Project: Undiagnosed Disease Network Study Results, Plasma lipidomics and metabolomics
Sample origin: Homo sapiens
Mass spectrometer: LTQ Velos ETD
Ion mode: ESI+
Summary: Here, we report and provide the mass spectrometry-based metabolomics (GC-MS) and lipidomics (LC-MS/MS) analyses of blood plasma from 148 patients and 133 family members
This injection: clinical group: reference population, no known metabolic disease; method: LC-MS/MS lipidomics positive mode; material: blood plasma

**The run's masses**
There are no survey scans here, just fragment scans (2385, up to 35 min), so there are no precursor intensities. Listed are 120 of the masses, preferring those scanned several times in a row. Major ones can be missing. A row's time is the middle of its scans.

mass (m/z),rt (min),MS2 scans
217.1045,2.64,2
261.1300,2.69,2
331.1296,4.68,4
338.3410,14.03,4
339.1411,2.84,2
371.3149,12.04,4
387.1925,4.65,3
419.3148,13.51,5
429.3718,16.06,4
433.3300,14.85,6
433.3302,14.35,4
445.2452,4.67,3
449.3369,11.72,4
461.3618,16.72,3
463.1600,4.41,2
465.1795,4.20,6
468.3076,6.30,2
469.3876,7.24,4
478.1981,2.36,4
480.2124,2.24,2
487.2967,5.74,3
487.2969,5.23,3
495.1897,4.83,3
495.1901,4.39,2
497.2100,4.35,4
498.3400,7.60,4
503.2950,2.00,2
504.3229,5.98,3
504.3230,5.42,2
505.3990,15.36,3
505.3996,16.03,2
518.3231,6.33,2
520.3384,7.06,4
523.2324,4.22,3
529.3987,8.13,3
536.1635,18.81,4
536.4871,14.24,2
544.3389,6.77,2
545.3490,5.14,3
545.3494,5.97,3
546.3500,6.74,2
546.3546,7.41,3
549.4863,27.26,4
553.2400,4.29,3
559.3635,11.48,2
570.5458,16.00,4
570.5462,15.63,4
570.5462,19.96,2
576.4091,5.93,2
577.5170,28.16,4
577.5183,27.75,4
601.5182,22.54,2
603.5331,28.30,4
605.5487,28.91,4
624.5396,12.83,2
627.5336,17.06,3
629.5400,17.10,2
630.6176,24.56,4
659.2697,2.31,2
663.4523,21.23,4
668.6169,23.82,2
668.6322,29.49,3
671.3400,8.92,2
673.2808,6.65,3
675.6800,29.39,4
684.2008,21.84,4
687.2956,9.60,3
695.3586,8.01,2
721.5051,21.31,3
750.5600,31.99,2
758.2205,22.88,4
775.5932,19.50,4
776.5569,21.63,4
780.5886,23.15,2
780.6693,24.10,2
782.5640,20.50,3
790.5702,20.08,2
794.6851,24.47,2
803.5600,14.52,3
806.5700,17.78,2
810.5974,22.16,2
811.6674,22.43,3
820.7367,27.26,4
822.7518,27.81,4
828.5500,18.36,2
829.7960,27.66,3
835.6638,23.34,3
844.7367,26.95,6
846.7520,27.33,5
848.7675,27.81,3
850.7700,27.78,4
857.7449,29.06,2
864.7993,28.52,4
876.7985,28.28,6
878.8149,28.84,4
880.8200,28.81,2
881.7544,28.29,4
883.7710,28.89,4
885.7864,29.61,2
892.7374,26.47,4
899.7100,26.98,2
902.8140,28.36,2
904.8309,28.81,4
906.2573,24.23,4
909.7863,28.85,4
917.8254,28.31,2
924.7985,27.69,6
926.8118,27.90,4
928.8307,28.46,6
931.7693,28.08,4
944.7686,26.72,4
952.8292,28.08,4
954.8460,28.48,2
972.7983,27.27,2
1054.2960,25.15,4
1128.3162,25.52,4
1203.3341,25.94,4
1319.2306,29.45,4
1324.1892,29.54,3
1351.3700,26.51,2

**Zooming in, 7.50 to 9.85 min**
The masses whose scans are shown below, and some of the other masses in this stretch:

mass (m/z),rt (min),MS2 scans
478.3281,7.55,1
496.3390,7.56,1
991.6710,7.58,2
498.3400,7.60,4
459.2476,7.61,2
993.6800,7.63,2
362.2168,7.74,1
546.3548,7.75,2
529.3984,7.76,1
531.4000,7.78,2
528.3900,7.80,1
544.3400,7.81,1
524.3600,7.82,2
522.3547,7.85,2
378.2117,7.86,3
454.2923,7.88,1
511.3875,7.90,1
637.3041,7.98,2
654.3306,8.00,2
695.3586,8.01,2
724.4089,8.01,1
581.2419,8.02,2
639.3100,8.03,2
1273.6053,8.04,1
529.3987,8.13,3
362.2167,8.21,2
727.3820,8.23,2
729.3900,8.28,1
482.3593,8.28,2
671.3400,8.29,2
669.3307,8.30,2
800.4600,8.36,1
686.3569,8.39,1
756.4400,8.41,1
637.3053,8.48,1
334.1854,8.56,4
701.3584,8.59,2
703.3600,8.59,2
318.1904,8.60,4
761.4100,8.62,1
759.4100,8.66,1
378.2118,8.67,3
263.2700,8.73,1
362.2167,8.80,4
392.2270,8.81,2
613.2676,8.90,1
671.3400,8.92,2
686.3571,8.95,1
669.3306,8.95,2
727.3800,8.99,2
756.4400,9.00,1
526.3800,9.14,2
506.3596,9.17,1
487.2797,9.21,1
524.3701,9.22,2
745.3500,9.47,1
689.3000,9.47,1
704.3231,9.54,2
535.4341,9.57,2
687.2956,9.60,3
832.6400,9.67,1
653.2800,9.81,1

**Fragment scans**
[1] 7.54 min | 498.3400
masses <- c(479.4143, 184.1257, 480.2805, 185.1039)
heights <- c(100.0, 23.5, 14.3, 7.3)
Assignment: Best ion formula, uncertain: C27H48NO7+. A better scan would help confirm this. Much of the strong signal is not assigned to this ion.

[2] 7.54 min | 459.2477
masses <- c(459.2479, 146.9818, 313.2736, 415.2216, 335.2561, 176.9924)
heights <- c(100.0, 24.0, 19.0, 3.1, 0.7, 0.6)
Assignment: Tentatively C=COP(=O)(O)OCC(O)COC(=O)CCCCCCCCCCCCCCC or a related isomer (C21H41O7P, [M+Na]+). Likely class: Glycerophospholipids.
Candidates for C21H41O7P [M+Na]+, with the chance of each: C=COP(=O)(O)OCC(O)COC(=O)CCCCCCCCCCCCCCC 0.25 | CCCCCCCCCCCCCCCC(=O)OCC(O)COP1(=O)OCCO1 (in silico) 0.10 | none of these 0.65

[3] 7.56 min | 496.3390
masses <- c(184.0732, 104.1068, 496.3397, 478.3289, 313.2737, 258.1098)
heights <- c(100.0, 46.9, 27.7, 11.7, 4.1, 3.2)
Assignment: Fragment formulas: 478.3289 C24H49NO6P+, 184.0732 C5H15NO4P+, 104.1068 C5H14NO+. LPC 16:0, C24H50NO7P, [M+H]+; lysophosphatidylcholine by its class-specific fragments.

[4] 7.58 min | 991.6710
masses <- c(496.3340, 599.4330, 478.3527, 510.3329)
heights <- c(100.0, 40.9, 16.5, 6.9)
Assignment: Appears at about the same time as scan 3, and together they fit one molecule, C24H50NO7P, as [M+H]+ there and [2M+H]+ here. The ion is then C48H101N2O14P2+.

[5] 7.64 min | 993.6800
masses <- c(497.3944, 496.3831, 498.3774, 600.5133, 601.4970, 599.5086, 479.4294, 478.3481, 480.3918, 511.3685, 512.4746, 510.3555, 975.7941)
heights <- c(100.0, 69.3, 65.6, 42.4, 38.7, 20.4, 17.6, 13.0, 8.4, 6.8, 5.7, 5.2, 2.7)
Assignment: Best ion formula, uncertain: C48H101N2O14P2+. The selected precursor is its M+2 isotope peak.

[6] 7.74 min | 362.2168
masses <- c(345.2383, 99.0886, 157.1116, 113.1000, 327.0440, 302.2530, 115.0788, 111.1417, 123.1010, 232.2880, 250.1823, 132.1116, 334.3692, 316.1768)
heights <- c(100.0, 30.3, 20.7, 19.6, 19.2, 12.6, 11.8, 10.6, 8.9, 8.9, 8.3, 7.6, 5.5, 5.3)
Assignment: Composition C17H32NO7+; not identified further. A better scan would help confirm this.

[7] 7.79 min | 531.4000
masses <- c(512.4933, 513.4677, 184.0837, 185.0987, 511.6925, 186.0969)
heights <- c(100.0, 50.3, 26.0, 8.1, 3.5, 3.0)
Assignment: Best ion formula, uncertain: C33H55O5+. A better scan would help confirm this. Much of the strong signal is not assigned to this ion.

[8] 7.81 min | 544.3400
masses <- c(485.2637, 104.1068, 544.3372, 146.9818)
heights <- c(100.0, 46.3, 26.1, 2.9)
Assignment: Likely the lipid LPC 20:4 (C28H50NO7P, [M+H]+).

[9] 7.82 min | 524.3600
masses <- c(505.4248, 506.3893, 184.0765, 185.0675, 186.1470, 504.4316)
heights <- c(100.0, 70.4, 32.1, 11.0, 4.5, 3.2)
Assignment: Best ion formula, uncertain: C26H53NO7P+. The selected precursor is its M+2 isotope peak.

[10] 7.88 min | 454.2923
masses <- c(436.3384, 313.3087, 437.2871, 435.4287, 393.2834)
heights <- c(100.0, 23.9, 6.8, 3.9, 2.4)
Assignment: Best ion formula, uncertain: C21H45NO7P+. Much of the strong signal is not assigned to this ion.

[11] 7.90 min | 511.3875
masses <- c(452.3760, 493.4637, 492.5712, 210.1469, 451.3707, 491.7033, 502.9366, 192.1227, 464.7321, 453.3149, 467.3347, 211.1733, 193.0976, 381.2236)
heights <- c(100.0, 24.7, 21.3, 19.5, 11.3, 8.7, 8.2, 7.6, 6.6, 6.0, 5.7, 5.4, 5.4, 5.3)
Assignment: Best ion formula, uncertain: C32H51N2O3+. Another ion of the same compound would help confirm this.

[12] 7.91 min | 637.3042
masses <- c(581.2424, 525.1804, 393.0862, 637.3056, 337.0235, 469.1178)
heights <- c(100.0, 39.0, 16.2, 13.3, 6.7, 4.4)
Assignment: Precursor loses C4H8 to 581.2424. Best ion formula, uncertain: C33H51O8P2+. Another ion of the same compound would help confirm this.

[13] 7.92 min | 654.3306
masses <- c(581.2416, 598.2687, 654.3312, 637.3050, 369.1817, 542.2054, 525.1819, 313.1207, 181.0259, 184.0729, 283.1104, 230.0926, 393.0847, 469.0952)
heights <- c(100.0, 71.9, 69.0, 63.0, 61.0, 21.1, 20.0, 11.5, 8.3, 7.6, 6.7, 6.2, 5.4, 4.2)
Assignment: Precursor loses NH3 to 637.3050, C4H8 to 598.2687. Best ion formula, uncertain: C33H54NO8P2+. A better scan would help confirm this.

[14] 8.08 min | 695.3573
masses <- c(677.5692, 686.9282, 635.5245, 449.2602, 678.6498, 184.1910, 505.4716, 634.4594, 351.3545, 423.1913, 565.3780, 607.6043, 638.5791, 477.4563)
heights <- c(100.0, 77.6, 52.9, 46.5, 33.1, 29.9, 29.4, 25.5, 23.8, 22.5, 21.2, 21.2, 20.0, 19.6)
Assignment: Best ion formula, uncertain: C35H57N2O8P2+. Another ion of the same compound would help confirm this.

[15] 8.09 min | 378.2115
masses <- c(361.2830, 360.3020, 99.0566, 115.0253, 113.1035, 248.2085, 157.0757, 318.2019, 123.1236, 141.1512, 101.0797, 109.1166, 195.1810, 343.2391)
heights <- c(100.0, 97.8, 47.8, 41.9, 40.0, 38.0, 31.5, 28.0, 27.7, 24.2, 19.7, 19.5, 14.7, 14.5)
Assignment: By mass alone: 157.0757 C10H9N2+.

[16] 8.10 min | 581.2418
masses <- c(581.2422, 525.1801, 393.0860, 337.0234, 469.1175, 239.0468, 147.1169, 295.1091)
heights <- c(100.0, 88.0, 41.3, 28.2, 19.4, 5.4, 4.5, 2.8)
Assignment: Precursor loses C4H8 to 525.1801. By mass alone: 147.1169 C11H15+.

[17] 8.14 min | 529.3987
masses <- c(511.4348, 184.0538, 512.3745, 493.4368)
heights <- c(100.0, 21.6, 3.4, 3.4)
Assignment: Composition C32H53N2O4+; not identified further. A better scan would help confirm this. Much of the strong signal is not assigned to this ion.

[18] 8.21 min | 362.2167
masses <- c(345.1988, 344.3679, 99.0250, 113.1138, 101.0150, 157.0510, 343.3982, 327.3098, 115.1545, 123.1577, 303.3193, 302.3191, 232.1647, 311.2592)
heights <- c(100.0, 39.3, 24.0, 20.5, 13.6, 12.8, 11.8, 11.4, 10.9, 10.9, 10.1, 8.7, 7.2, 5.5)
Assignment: Composition C17H32NO7+; not identified further. A better scan would help confirm this.

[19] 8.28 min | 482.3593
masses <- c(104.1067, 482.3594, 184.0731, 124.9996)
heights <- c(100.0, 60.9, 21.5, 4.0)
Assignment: Peaks explained: 184.0731 C5H15NO4P+, 124.9996 C2H6O4P+, 104.1067 C5H14NO+. Likely the lipid LPC O-16:0 (C24H52NO6P, [M+H]+).

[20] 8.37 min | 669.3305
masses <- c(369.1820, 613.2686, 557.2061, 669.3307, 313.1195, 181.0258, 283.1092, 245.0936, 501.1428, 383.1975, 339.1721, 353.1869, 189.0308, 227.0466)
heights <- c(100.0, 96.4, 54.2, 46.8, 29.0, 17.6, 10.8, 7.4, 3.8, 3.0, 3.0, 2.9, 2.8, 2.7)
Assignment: Precursor loses C4H8 to 613.2686. Tentative formulas, best first: C41H46N2NaO5+, score 0.11.

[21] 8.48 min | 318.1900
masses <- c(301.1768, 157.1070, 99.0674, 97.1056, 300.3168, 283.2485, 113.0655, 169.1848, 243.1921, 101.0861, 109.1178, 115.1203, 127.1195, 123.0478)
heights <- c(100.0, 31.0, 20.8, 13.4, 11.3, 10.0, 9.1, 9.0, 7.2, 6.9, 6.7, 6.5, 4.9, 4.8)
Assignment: Composition C15H28NO6+; not identified further. A better scan would help confirm this. Much of the strong signal is not assigned to this ion.

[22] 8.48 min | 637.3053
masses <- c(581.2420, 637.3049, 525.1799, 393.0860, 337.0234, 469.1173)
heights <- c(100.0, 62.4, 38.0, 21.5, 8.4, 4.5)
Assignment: Precursor loses C4H8 to 581.2420. Tentative formulas, best first: C29H49O15+, score 0.88. If right, neutral C29H48O15, [M+H]+.

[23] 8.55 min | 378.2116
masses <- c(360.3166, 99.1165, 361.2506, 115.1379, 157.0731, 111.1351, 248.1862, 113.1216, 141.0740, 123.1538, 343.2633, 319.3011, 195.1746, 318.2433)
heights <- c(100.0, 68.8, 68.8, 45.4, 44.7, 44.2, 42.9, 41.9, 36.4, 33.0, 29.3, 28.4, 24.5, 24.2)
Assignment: Best ion formula, uncertain: C17H32NO8+. A better scan would help confirm this.

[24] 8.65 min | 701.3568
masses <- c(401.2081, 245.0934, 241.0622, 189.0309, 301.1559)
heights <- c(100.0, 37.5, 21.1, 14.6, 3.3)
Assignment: Peaks explained: 401.2081 C20H34O6P+, 245.0934 C11H18O4P+, 241.0622 C11H14O4P+. Best ion formula, uncertain: C35H59O10P2+.

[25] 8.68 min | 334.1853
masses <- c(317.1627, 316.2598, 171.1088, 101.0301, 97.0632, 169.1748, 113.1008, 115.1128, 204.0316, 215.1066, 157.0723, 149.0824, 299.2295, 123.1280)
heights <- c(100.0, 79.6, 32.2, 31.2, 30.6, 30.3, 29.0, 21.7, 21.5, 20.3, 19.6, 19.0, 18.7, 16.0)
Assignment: Unknown.

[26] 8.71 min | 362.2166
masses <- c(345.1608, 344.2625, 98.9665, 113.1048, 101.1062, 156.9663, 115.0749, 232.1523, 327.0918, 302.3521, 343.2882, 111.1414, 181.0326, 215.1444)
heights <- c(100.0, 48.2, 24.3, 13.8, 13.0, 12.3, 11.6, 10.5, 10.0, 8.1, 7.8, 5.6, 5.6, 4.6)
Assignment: Composition C17H32NO7+; not identified further. A better scan would help confirm this.

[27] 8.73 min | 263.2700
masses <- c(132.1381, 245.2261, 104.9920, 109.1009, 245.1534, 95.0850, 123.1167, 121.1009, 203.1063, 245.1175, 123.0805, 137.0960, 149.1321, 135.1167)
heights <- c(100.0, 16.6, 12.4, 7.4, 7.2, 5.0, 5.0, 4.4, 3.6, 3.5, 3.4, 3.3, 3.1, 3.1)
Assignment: Best ion formula, uncertain: C14H35N2O2+.

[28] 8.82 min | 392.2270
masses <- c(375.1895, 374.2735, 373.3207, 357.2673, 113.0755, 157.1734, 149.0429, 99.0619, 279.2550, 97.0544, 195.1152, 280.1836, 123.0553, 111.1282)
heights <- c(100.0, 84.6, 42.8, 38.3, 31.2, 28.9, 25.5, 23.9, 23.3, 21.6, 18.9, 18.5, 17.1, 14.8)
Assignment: Best ion formula, uncertain: C18H34NO8+. A better scan would help confirm this.

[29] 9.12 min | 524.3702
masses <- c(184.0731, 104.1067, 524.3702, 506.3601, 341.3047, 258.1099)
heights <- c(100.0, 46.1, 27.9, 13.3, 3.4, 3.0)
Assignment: Assigned product ions: 506.3601 C26H53NO6P+, 184.0731 C5H15NO4P+, 104.1067 C5H14NO+. Level 3: LPC 18:0 | C26H54NO7P | [M+H]+.

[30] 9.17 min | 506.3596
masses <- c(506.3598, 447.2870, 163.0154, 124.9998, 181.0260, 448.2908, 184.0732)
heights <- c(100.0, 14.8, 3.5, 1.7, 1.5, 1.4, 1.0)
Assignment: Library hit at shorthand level: LPC O-18:2 | C26H52NO6P | [M+H]+. Belongs to ether lysophosphatidylcholine.

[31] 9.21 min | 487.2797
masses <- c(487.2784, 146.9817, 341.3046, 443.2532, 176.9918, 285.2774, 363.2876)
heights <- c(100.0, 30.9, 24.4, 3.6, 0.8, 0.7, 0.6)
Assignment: C23H45NaO7P+; most likely C23H45O7P as [M+Na]+. No structure assigned. Likely class: Glycerophospholipids.
Candidates for C23H45O7P [M+Na]+, with the chance of each: CCCCCCCCCCCCCCCCCC(=O)OCC(O)COP1(=O)OCCO1 (in silico) 0.19 | none of these 0.81

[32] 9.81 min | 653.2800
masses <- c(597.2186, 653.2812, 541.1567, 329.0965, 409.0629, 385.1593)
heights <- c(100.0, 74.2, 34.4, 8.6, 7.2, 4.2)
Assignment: Assigned product ions: 597.2186 C32H32F3N2O6+, 541.1567 C28H24F3N2O6+. Level 4: C36H39F3N2O6 | [M+H]+.

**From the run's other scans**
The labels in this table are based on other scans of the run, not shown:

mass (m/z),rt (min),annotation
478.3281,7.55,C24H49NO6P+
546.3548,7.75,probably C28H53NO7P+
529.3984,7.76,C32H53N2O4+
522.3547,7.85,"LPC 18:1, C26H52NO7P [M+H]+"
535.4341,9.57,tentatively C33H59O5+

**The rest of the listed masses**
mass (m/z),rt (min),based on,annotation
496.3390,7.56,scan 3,"LPC 16:0, C24H50NO7P [M+H]+"
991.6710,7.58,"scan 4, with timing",probably [2M+H]+ of the molecule that gives 496.3390 (LPC 16:0)
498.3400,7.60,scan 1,tentatively C27H48NO7+ (the spectrum may be mixed)
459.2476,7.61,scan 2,"tentatively C=COP(=O)(O)OCC(O)COC(=O)CCCCCCCCCCCCCCC or an isomer, C21H41O7P [M+Na]+"
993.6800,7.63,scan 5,perhaps an isotope peak of C48H101N2O14P2+
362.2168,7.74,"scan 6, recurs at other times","probably C17H32NO7+ (perhaps background, or a peak's tail)"
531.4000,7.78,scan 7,tentatively C33H55O5+ (the spectrum may be mixed)
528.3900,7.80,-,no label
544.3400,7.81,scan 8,"likely LPC 20:4, C28H50NO7P [M+H]+"
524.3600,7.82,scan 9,perhaps an isotope peak of C26H53NO7P+
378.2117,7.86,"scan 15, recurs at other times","no label (perhaps background, or a peak's tail)"
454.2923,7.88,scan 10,tentatively C21H45NO7P+ (the spectrum may be mixed)
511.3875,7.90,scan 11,tentatively C32H51N2O3+
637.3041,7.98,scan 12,tentatively C33H51O8P2+
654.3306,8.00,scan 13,tentatively C33H54NO8P2+
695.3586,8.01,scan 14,tentatively C35H57N2O8P2+
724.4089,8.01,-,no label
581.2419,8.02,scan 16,no label
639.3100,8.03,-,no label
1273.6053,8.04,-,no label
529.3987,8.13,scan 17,probably C32H53N2O4+ (the spectrum may be mixed)
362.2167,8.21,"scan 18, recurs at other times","probably C17H32NO7+ (perhaps background, or a peak's tail)"
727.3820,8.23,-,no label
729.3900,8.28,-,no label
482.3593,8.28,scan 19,"likely LPC O-16:0, C24H52NO6P [M+H]+"
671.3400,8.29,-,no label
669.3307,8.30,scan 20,no label
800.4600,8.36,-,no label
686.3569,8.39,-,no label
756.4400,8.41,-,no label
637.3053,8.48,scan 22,no label
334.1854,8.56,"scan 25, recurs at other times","no label (perhaps background, or a peak's tail)"
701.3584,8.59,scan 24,tentatively C35H59O10P2+
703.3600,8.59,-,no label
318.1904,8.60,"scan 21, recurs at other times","probably C15H28NO6+ (the spectrum may be mixed) (perhaps background, or a peak's tail)"
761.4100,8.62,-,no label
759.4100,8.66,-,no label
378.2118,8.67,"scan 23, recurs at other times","tentatively C17H32NO8+ (perhaps background, or a peak's tail)"
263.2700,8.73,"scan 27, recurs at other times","tentatively C14H35N2O2+ (perhaps background, or a peak's tail)"
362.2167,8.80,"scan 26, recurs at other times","probably C17H32NO7+ (perhaps background, or a peak's tail)"
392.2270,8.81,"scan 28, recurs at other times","tentatively C18H34NO8+ (perhaps background, or a peak's tail)"
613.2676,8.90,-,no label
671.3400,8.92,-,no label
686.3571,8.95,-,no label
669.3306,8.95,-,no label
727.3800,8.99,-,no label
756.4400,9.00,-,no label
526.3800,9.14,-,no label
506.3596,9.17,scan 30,"putatively LPC O-18:2, C26H52NO6P [M+H]+"
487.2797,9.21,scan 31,probably C23H45O7P [M+Na]+
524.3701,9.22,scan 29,"LPC 18:0, C26H54NO7P [M+H]+"
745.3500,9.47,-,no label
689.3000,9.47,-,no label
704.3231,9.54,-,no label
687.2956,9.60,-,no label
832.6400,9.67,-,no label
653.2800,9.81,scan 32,probably C36H39F3N2O6 [M+H]+

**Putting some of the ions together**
- At 7.56 min, 2 masses probably come from one molecule, LPC 16:0 (C24H50NO7P): 496.3390 [M+H]+ and 991.6710 [2M+H]+.